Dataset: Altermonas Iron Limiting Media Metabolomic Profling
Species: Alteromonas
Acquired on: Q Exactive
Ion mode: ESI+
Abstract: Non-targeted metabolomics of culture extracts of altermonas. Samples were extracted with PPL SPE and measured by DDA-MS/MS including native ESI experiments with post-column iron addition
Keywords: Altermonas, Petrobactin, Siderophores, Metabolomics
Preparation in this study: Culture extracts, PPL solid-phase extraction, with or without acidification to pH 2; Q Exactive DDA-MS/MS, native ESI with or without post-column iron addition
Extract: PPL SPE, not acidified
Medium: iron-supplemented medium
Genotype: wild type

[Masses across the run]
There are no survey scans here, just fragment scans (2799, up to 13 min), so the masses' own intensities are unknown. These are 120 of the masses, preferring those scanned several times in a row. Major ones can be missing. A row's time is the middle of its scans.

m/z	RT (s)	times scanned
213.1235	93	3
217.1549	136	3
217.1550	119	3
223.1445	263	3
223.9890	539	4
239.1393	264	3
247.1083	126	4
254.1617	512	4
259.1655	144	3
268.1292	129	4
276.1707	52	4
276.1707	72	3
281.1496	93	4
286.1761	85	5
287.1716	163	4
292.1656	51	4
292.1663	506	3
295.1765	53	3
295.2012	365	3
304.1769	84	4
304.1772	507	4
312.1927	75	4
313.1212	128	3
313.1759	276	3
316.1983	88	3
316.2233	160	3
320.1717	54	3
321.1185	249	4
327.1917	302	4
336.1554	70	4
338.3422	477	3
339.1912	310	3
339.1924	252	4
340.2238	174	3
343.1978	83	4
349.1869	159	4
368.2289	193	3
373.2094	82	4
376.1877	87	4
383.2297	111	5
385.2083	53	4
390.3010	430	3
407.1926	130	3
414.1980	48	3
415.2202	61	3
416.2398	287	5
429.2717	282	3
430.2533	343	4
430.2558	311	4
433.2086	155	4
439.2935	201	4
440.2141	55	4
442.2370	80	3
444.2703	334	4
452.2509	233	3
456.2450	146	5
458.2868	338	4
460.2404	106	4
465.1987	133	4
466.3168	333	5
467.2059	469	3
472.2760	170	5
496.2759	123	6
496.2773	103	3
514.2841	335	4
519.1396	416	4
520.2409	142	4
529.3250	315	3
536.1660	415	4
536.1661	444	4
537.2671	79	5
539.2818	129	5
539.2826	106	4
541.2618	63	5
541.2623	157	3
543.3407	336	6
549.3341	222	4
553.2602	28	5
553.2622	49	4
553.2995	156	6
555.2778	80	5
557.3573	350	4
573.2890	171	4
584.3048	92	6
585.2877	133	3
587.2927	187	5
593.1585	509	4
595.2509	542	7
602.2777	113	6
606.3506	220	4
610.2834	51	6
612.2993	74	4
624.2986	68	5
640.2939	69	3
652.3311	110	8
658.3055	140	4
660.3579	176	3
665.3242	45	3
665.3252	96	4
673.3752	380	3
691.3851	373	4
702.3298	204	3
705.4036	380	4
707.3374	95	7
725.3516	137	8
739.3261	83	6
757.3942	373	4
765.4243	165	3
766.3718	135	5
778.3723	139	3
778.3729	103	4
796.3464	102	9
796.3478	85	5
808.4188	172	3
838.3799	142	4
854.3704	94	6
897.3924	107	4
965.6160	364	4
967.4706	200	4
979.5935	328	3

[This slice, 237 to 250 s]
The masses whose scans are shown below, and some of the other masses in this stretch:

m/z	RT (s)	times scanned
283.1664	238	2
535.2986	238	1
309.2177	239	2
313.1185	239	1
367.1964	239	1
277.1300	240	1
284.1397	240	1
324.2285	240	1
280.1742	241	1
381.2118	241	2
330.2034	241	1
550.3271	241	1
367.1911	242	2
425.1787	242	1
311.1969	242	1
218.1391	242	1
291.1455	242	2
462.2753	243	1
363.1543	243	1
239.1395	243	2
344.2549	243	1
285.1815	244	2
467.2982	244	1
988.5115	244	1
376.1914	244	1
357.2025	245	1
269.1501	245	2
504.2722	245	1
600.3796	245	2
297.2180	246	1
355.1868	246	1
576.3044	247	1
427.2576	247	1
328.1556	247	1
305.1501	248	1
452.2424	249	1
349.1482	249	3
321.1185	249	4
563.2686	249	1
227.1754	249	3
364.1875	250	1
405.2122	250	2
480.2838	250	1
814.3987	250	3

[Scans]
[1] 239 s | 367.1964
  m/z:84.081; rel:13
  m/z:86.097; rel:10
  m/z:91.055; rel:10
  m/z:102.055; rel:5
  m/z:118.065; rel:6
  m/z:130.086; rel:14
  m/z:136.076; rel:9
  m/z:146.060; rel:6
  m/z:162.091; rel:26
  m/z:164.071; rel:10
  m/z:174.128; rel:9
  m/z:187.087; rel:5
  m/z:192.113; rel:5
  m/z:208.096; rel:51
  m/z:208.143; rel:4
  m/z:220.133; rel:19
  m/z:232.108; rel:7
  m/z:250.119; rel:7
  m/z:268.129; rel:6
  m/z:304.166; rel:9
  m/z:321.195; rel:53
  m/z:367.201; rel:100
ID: Small ions: 174.128 C12H16N+, 118.065 C8H8N+, 102.055 C4H8NO2+, 91.055 C7H7+, 86.097 C5H12N+, 84.081 C5H10N+. No formula scored well. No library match.

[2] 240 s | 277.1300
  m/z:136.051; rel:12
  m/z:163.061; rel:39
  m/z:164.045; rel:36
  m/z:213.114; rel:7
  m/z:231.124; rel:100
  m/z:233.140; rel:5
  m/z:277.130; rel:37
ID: C13H17N4O3+; most likely C13H16N4O3 as [M+H]+. No structure assigned. Class: Carboxylic acids and derivatives.
Peaks:
  136.051 C6H6N3O+
  163.061 C7H7N4O+
  164.045 C7H6N3O2+
  213.114 C12H13N4+ loss of CH2O2 + H2O
  231.124 C12H15N4O+ loss of CH2O2
  233.140 C12H17N4O+ loss of CO2
  277.130 C13H17N4O3+ (precursor)
Chance of each structure for C13H16N4O3 [M+H]+:
  CCC(C)C(NC(=O)c1nccn2ccnc12)C(=O)O: 28%
  CC(C)CC(NC(=O)c1nccn2ccnc12)C(=O)O: 7%
  none of these: 65%

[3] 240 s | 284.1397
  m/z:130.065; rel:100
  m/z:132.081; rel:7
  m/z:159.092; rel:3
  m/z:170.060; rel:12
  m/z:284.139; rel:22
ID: Neutral formula C16H17N3O2 ([M+H]+); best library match cyclo(L-Trp-L-Pro), SMILES O=C1NC(Cc2c[nH]c3ccccc23)C(=O)N2CCCC12. Class: Organic acids and derivatives > Carboxylic acids and derivatives.
Peaks:
  130.065 C9H8N+ indolylmethyl (quinolinium)
  132.081 C9H10N+
  159.092 C10H11N2+ tryptophan immonium
  170.060 C11H8NO+
  284.139 C16H18N3O2+ (precursor)

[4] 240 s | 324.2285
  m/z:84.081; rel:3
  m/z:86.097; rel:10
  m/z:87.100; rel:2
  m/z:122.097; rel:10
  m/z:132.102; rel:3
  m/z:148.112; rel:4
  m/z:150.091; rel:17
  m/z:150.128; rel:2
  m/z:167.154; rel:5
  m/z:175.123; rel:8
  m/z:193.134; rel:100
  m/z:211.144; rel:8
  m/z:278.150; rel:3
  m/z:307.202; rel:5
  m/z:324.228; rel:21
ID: Ion formula probably C17H30N3O3+.
Peaks:
  86.097 C5H12N+
  122.097 C8H12N+
  150.091 C9H12NO+
  167.154 C10H19N2+
  175.123 C11H15N2+
  193.134 C11H17N2O+
  211.144 C11H19N2O2+
  307.202 C17H27N2O3+ loss of NH3
  324.228 C17H30N3O3+ (precursor)

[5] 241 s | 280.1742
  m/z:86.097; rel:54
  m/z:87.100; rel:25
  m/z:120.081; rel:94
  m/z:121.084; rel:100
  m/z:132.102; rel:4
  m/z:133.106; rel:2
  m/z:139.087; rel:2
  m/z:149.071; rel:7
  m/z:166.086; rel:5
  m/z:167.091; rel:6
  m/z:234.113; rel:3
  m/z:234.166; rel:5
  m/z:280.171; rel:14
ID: Small ions: 120.081 C8H10N+, 86.097 C5H12N+. No formula scored well. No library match.

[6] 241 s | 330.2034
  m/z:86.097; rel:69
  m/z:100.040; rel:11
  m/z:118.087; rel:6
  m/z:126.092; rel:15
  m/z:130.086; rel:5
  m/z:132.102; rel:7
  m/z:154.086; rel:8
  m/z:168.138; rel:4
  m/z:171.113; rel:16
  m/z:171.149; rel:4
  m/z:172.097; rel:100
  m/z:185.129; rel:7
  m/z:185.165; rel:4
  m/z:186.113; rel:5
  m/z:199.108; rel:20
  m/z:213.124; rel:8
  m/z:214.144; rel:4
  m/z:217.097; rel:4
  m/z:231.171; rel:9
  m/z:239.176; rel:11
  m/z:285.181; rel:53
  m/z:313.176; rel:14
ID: Formula C15H27N3O5 ([M+H]+), rings plus double bonds: 4. No structure assigned.
Peaks:
  86.097 C5H12N+
  100.040 C4H6NO2+
  118.087 C5H12NO2+
  126.092 C7H12NO+
  130.086 C6H12NO2+
  132.102 C6H14NO2+
  154.086 C8H12NO2+
  168.138 C10H18NO+
  171.113 C8H15N2O2+
  171.149 C9H19N2O+
  172.097 C8H14NO3+
  185.129 C9H17N2O2+
  185.165 C10H21N2O+
  186.113 C9H16NO3+
  199.108 C9H15N2O3+
  213.124 C10H17N2O3+
  217.097 C12H13N2O2+
  231.171 C11H23N2O3+ loss of C4H5NO2
  239.176 C13H23N2O2+ loss of C2H5NO3
  285.181 C14H25N2O4+ loss of CH3NO
  313.176 C15H25N2O5+ loss of NH3

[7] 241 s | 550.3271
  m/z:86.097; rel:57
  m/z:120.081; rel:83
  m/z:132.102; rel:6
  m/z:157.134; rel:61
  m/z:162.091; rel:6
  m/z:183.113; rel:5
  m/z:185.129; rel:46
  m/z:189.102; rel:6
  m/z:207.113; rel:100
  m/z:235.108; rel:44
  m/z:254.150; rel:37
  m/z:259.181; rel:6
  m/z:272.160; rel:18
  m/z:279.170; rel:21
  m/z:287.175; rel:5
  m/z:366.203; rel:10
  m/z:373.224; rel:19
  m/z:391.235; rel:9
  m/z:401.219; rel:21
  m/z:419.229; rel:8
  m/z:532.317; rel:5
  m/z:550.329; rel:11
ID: Small ions: 132.102 C6H14NO2+, 120.081 C8H10N+, 86.097 C5H12N+. Candidate ion formulas, none certain: C32H44N3O5+ 0.15. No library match.

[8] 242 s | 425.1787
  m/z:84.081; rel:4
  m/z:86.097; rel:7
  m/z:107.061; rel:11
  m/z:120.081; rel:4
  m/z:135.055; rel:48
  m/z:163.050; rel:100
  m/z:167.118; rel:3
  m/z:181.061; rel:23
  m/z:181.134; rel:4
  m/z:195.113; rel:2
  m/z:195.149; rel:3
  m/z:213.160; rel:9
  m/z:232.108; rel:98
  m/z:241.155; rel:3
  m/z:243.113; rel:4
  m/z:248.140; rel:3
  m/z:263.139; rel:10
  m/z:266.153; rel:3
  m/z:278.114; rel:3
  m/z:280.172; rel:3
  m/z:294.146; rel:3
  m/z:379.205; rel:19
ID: Small ions: 107.061 C6H7N2+, 86.097 C5H12N+. Candidate ion formulas, none certain: C17H25N6O7+ 0.10. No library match.

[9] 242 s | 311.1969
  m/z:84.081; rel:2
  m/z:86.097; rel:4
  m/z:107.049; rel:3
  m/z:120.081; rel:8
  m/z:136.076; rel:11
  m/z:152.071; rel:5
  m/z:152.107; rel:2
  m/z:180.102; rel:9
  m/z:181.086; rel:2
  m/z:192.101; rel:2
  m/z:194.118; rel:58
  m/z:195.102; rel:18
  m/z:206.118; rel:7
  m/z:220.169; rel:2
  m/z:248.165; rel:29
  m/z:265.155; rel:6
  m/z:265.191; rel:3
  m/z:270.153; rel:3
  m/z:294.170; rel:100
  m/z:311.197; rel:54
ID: Composition C16H27N2O4+; not identified further.
Peaks:
  86.097 C5H12N+
  120.081 C8H10N+
  136.076 C8H10NO+
  152.071 C8H10NO2+
  180.102 C10H14NO2+
  194.118 C11H16NO2+
  195.102 C11H15O3+
  206.118 C12H16NO2+
  248.165 C15H22NO2+ loss of CH5NO2
  265.155 C14H21N2O3+ loss of C2H6O
  294.170 C16H24NO4+ loss of NH3
  311.197 C16H27N2O4+ (precursor)

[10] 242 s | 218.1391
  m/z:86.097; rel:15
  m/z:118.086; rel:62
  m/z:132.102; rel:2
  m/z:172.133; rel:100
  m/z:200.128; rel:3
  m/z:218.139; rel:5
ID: Composition C10H20NO4+; not identified further. Class: Carboxylic acids and derivatives.
Peaks:
  86.097 C5H12N+
  118.086 C5H12NO2+
  172.133 C9H18NO2+ loss of CH2O2
  218.139 C10H20NO4+ (precursor)

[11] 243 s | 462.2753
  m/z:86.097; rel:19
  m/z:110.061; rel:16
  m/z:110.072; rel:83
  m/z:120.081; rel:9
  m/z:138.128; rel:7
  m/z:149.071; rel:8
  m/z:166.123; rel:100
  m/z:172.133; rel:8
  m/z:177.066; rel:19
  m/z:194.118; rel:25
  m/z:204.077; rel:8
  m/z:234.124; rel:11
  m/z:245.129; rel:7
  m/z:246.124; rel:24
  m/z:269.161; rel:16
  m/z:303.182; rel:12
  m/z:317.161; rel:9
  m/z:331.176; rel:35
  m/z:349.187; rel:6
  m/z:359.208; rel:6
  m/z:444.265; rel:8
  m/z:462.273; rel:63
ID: Small ions: 138.128 C9H16N+, 120.081 C8H10N+, 110.061 C6H8NO+, 86.097 C5H12N+. No formula scored well. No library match.

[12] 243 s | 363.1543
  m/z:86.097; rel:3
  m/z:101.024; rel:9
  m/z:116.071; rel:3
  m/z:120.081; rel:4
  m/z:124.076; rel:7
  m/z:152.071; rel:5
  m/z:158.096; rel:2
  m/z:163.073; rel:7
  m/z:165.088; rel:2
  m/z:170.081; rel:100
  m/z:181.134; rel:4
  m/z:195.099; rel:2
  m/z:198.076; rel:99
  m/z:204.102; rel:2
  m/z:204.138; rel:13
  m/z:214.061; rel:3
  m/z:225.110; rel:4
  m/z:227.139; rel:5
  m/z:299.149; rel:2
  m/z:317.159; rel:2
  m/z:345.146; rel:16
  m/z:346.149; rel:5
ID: C18H23N2O6+; most likely C18H22N2O6 as [M+H]+. No structure assigned. Class: Carboxylic acids and derivatives.
Peaks:
  101.024 C4H5O3+
  120.081 C8H10N+
  124.076 C7H10NO+
  152.071 C8H10NO2+
  170.081 C8H12NO3+
  198.076 C9H12NO4+
  204.138 C13H18NO+
  227.139 C11H19N2O3+
  345.146 C18H21N2O5+ loss of H2O
Chance of each structure for C18H22N2O6 [M+H]+:
  O=C(O)CCC(=O)N1CCCC1C(=O)NC(Cc1ccccc1)C(=O)O (in silico): 19%
  none of these: 81%

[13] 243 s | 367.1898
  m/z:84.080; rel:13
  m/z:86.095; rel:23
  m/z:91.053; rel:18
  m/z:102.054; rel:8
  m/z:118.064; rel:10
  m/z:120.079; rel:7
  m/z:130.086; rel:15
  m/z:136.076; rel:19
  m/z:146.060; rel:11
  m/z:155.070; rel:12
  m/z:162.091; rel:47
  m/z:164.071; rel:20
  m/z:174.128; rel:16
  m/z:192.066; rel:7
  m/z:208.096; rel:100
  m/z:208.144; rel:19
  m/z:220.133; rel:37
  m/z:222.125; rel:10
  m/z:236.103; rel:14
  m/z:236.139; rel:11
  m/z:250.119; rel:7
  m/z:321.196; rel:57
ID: Small ions: 174.128 C12H16N+. Candidate ion formulas, none certain: C18H28ClN4O2+ 0.11. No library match.

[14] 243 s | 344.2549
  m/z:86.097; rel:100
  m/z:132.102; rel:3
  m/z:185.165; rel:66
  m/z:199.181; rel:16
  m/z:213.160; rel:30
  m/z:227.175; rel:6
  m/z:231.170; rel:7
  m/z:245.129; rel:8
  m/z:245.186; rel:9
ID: [M+H]+ of C17H33N3O4; a weak lead is Val-Leu-Ile, CCC(C)C(NC(=O)C(CC(C)C)NC(=O)C(N)C(C)C)C(=O)O or something close to it. Class: Polypeptides.
Peaks:
  86.097 C5H12N+
  185.165 C10H21N2O+
  199.181 C11H23N2O+
  213.160 C11H21N2O2+
  227.175 C12H23N2O2+
  231.170 C11H23N2O3+
  245.186 C12H25N2O3+ loss of C5H9NO

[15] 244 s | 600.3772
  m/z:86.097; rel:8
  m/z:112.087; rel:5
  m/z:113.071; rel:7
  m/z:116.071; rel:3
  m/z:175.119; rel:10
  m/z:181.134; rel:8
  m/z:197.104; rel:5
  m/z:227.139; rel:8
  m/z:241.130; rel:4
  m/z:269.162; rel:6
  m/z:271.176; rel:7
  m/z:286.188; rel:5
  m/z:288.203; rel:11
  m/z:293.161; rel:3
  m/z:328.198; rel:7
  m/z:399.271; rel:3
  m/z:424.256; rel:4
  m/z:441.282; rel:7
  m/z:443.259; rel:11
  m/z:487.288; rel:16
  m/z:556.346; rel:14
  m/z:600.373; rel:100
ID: Small ions: 116.071 C5H10NO2+, 113.071 C5H9N2O+, 86.097 C5H12N+. No formula scored well. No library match.

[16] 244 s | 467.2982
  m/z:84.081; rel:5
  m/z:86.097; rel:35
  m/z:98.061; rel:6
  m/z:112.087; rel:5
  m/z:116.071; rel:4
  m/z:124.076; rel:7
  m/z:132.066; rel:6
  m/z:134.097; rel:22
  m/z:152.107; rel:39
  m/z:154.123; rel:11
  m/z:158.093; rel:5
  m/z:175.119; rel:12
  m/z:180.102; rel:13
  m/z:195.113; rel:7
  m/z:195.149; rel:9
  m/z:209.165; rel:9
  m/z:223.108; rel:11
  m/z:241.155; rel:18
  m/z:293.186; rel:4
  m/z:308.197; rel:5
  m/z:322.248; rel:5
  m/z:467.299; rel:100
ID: Small ions: 134.097 C9H12N+, 132.066 C5H10NO3+, 124.076 C7H10NO+, 116.071 C5H10NO2+, 98.061 C5H8NO+, 86.097 C5H12N+, 84.081 C5H10N+. No formula scored well. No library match.

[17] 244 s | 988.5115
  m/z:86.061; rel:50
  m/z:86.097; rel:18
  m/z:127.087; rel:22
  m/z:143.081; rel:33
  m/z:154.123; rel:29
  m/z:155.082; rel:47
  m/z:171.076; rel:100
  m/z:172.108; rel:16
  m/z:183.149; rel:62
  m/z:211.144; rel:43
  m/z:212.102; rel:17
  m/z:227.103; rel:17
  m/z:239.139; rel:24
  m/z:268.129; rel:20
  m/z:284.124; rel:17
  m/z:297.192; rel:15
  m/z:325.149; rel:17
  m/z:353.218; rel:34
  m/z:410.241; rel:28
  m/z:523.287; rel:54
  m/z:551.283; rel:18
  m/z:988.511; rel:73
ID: Small ions: 171.076 C7H11N2O3+, 155.082 C7H11N2O2+, 143.081 C6H11N2O2+, 127.087 C6H11N2O+, 86.097 C5H12N+, 86.061 C4H8NO+. No formula scored well. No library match.

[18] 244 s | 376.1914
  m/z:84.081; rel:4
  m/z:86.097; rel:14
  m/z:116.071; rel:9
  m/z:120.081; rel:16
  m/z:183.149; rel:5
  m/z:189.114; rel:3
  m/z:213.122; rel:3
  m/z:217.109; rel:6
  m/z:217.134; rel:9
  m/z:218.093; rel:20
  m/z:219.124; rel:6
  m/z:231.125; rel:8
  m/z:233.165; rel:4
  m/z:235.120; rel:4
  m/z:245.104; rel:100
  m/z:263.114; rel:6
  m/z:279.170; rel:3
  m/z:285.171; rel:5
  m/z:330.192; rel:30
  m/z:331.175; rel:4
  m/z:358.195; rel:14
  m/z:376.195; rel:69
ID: Small ions: 120.081 C8H10N+, 116.071 C5H10NO2+, 86.097 C5H12N+. No formula scored well. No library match.

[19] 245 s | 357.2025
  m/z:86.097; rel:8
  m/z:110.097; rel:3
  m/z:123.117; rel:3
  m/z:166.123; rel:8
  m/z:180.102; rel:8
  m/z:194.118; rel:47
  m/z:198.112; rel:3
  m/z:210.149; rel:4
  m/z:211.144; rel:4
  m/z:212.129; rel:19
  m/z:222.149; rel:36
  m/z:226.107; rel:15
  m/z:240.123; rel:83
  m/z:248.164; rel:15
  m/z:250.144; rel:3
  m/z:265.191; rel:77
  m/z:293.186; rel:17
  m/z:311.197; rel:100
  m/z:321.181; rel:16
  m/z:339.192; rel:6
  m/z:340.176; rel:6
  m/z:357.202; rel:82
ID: C17H29N2O6+; most likely C17H28N2O6 as [M+H]+. No structure assigned. Class: Carboxylic acids and derivatives.
Peaks:
  86.097 C5H12N+
  166.123 C10H16NO+
  180.102 C10H14NO2+
  194.118 C11H16NO2+
  210.149 C12H20NO2+
  212.129 C11H18NO3+
  222.149 C13H20NO2+
  226.107 C11H16NO4+
  240.123 C12H18NO4+
  248.164 C15H22NO2+
  265.191 C15H25N2O2+ loss of C2H4O4
  293.186 C16H25N2O3+ loss of CH2O2 + H2O
  311.197 C16H27N2O4+ loss of CH2O2
  321.181 C17H25N2O4+ loss of 2 H2O
  339.192 C17H27N2O5+ loss of H2O
  340.176 C17H26NO6+ loss of NH3
  357.202 C17H29N2O6+ (precursor)

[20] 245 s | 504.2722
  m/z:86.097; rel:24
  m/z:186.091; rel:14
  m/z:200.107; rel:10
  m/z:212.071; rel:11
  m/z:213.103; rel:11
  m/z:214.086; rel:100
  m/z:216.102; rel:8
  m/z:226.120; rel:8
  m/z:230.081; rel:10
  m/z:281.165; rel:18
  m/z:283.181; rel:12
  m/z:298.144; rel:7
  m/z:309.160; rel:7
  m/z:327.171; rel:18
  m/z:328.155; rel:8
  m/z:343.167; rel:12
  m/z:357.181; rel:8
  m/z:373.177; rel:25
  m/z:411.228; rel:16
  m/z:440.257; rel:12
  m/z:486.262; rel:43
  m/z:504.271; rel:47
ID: Losses from the precursor: H2O to 486.262, CH2O2 + H2O to 440.257. Candidate ion formulas, none certain: C26H38N3O7+ 0.54. If right, neutral C26H37N3O7, [M+H]+. Assuming C26H38N3O7+: peaks explained: 486.262 C26H36N3O6+, 440.257 C25H34N3O4+, 411.228 C24H31N2O4+, 373.177 C20H25N2O5+, 357.181 C20H25N2O4+, 343.167 C19H23N2O4+, 328.155 C19H22NO4+, 327.171 C19H23N2O3+, 309.160 C19H21N2O2+, 298.144 C18H20NO3+, 283.181 C18H23N2O+, 281.165 C18H21N2O+, 230.081 C13H12NO3+, 226.120 C10H16N3O3+, 216.102 C13H14NO2+, 214.086 C13H12NO2+, 213.103 C13H13N2O+, 212.071 C13H10NO2+, 200.107 C13H14NO+, 186.091 C12H12NO+, 86.097 C5H12N+. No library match.

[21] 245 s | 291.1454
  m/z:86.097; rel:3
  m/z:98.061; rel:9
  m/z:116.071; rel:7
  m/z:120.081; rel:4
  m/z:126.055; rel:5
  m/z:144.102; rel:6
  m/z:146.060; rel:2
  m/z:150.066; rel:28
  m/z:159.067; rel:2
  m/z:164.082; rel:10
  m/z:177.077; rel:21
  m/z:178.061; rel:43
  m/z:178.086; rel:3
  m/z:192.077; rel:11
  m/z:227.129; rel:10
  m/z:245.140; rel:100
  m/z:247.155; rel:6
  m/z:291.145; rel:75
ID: C14H19N4O3+; most likely C14H18N4O3 as [M+H]+. No structure assigned. Class: Carboxylic acids and derivatives.
Peaks:
  98.061 C5H8NO+
  116.071 C5H10NO2+
  126.055 C6H8NO2+
  144.102 C7H14NO2+
  150.066 C7H8N3O+
  164.082 C8H10N3O+
  177.077 C8H9N4O+
  178.061 C8H8N3O2+
  192.077 C9H10N3O2+ loss of C5H9NO
  227.129 C13H15N4+ loss of CH2O2 + H2O
  245.140 C13H17N4O+ loss of CH2O2
  247.155 C13H19N4O+ loss of CO2
  291.145 C14H19N4O3+ (precursor)

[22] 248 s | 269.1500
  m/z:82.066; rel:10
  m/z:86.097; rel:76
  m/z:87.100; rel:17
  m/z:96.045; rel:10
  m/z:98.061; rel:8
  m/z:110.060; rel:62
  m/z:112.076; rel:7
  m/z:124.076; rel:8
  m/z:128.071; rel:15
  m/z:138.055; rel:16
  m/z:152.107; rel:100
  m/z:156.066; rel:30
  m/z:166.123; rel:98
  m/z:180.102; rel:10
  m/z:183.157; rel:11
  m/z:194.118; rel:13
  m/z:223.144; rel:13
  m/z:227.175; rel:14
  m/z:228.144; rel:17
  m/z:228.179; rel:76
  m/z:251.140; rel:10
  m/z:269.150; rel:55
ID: C13H21N2O4+; most likely C13H20N2O4 as [M+H]+. No structure assigned. This scan alone may not settle the call.
Peaks:
  82.066 C5H8N+
  86.097 C5H12N+
  96.045 C5H6NO+
  98.061 C5H8NO+
  110.060 C6H8NO+
  112.076 C6H10NO+
  124.076 C7H10NO+
  128.071 C6H10NO2+
  138.055 C7H8NO2+
  152.107 C9H14NO+
  156.066 C7H10NO3+
  166.123 C10H16NO+
  180.102 C10H14NO2+ loss of C3H7NO2
  194.118 C11H16NO2+ loss of C2H5NO2
  223.144 C12H19N2O2+ loss of CH2O2
  251.140 C13H19N2O3+ loss of H2O
  269.150 C13H21N2O4+ (precursor)

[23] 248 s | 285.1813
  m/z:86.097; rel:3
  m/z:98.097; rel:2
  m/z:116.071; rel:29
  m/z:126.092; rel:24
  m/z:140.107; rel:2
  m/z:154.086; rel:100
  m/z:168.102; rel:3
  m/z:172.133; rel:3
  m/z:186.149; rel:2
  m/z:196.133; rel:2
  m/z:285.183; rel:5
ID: Composition C14H25N2O4+; not identified further.
Peaks:
  116.071 C5H10NO2+
  126.092 C7H12NO+
  154.086 C8H12NO2+
  285.183 C14H25N2O4+ (precursor)

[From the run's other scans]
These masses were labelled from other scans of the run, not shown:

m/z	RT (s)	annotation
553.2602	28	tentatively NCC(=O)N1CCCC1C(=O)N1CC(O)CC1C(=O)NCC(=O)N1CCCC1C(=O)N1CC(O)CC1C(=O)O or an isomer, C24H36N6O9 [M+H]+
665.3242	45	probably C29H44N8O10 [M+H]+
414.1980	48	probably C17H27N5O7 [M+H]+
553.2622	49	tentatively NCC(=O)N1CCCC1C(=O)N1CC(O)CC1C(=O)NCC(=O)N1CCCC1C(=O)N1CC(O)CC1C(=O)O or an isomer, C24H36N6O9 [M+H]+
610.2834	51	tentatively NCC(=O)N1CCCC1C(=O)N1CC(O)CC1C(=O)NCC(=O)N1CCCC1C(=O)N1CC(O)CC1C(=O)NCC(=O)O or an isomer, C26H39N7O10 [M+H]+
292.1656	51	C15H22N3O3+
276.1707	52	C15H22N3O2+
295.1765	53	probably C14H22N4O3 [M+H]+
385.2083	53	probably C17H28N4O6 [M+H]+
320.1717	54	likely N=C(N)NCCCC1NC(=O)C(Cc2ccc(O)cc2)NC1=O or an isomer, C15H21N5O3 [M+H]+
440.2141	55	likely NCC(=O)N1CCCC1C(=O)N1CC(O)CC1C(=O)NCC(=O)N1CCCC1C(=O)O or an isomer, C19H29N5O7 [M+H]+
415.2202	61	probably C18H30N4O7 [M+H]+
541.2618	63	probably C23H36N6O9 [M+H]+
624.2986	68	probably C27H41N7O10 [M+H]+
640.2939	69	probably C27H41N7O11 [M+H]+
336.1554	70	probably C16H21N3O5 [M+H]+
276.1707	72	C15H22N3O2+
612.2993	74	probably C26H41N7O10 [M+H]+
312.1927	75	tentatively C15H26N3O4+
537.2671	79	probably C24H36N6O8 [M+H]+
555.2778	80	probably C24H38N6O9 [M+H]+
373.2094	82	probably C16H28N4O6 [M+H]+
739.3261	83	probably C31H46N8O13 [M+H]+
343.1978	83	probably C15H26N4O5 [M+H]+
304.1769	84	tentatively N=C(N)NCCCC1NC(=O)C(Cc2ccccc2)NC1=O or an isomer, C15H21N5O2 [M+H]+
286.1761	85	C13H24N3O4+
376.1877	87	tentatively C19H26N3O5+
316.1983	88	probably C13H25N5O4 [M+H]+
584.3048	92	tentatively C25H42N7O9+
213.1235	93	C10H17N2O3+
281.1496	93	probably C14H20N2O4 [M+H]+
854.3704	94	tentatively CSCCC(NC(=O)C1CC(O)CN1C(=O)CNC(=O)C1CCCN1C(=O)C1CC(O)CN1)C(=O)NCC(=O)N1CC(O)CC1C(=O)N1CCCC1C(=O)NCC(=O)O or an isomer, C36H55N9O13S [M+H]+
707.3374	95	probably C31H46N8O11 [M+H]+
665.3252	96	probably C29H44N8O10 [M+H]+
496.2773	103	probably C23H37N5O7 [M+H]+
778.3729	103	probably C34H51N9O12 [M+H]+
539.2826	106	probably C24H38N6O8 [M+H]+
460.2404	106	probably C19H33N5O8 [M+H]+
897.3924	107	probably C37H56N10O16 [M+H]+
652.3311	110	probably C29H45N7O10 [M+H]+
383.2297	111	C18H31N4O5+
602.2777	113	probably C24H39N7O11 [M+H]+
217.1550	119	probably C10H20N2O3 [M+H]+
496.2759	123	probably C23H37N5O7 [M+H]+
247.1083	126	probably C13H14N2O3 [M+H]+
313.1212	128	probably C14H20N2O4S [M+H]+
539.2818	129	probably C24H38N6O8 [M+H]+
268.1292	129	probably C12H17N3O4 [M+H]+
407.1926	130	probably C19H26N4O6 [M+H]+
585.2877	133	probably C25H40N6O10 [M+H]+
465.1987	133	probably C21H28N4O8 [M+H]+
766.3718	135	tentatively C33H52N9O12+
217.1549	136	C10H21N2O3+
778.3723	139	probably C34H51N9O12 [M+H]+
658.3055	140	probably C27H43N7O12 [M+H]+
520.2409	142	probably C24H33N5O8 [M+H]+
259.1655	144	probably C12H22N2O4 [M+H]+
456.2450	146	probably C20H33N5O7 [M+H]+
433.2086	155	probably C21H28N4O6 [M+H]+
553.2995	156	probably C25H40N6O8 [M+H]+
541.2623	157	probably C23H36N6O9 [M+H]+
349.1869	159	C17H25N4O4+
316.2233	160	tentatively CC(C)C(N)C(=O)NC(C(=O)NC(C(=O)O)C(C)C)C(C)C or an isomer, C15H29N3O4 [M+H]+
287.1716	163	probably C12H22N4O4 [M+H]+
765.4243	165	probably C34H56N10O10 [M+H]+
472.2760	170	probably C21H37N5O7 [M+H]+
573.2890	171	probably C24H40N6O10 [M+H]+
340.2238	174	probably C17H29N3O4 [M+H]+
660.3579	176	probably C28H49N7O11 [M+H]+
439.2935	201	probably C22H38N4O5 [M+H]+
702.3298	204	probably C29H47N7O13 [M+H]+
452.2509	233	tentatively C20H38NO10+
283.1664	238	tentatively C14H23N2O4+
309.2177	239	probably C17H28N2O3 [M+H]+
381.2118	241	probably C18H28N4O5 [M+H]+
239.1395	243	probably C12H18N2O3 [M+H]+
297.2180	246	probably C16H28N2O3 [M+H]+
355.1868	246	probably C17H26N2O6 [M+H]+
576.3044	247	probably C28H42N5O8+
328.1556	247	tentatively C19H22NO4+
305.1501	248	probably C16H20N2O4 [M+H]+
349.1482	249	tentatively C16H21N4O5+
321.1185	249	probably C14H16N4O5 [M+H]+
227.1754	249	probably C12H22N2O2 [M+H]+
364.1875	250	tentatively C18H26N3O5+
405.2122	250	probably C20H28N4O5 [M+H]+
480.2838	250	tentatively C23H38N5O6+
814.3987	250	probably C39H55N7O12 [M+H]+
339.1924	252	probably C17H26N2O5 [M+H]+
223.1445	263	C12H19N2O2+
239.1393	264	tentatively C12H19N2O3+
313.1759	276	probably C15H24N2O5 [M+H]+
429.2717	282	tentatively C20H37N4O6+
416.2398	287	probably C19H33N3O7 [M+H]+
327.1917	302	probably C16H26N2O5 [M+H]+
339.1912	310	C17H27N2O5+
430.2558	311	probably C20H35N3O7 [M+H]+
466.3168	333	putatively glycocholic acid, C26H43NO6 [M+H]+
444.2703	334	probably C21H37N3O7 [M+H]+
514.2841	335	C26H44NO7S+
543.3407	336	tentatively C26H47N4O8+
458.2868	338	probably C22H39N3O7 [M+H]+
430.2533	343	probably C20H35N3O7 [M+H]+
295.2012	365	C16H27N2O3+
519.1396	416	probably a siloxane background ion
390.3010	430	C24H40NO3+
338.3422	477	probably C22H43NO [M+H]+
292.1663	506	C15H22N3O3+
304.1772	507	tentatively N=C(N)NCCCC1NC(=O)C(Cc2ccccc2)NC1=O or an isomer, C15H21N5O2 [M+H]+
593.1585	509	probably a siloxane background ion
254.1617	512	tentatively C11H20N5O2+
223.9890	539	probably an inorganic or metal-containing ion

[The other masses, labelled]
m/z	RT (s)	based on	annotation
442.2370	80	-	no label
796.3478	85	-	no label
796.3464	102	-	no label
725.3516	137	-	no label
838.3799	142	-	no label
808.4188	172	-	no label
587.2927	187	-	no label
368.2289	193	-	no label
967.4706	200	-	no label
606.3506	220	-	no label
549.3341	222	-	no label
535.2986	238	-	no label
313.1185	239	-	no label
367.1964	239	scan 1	no label
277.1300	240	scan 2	probably C13H16N4O3 [M+H]+
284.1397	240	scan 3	putatively cyclo(L-Trp-L-Pro), C16H17N3O2 [M+H]+
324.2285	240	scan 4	tentatively C17H30N3O3+
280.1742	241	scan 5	no label
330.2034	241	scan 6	probably C15H27N3O5 [M+H]+
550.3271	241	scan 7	no label
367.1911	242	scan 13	no label
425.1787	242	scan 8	no label
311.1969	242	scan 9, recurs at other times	C16H27N2O4+ (perhaps background, or a peak's tail)
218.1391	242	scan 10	C10H20NO4+
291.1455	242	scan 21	probably C14H18N4O3 [M+H]+
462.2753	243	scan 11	no label
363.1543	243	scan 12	probably C18H22N2O6 [M+H]+
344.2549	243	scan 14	tentatively Val-Leu-Ile or an isomer, C17H33N3O4 [M+H]+
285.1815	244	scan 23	C14H25N2O4+
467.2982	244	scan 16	no label
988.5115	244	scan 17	no label
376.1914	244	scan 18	no label
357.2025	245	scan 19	probably C17H28N2O6 [M+H]+
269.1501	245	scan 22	probably C13H20N2O4 [M+H]+
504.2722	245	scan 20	no label
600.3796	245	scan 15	no label
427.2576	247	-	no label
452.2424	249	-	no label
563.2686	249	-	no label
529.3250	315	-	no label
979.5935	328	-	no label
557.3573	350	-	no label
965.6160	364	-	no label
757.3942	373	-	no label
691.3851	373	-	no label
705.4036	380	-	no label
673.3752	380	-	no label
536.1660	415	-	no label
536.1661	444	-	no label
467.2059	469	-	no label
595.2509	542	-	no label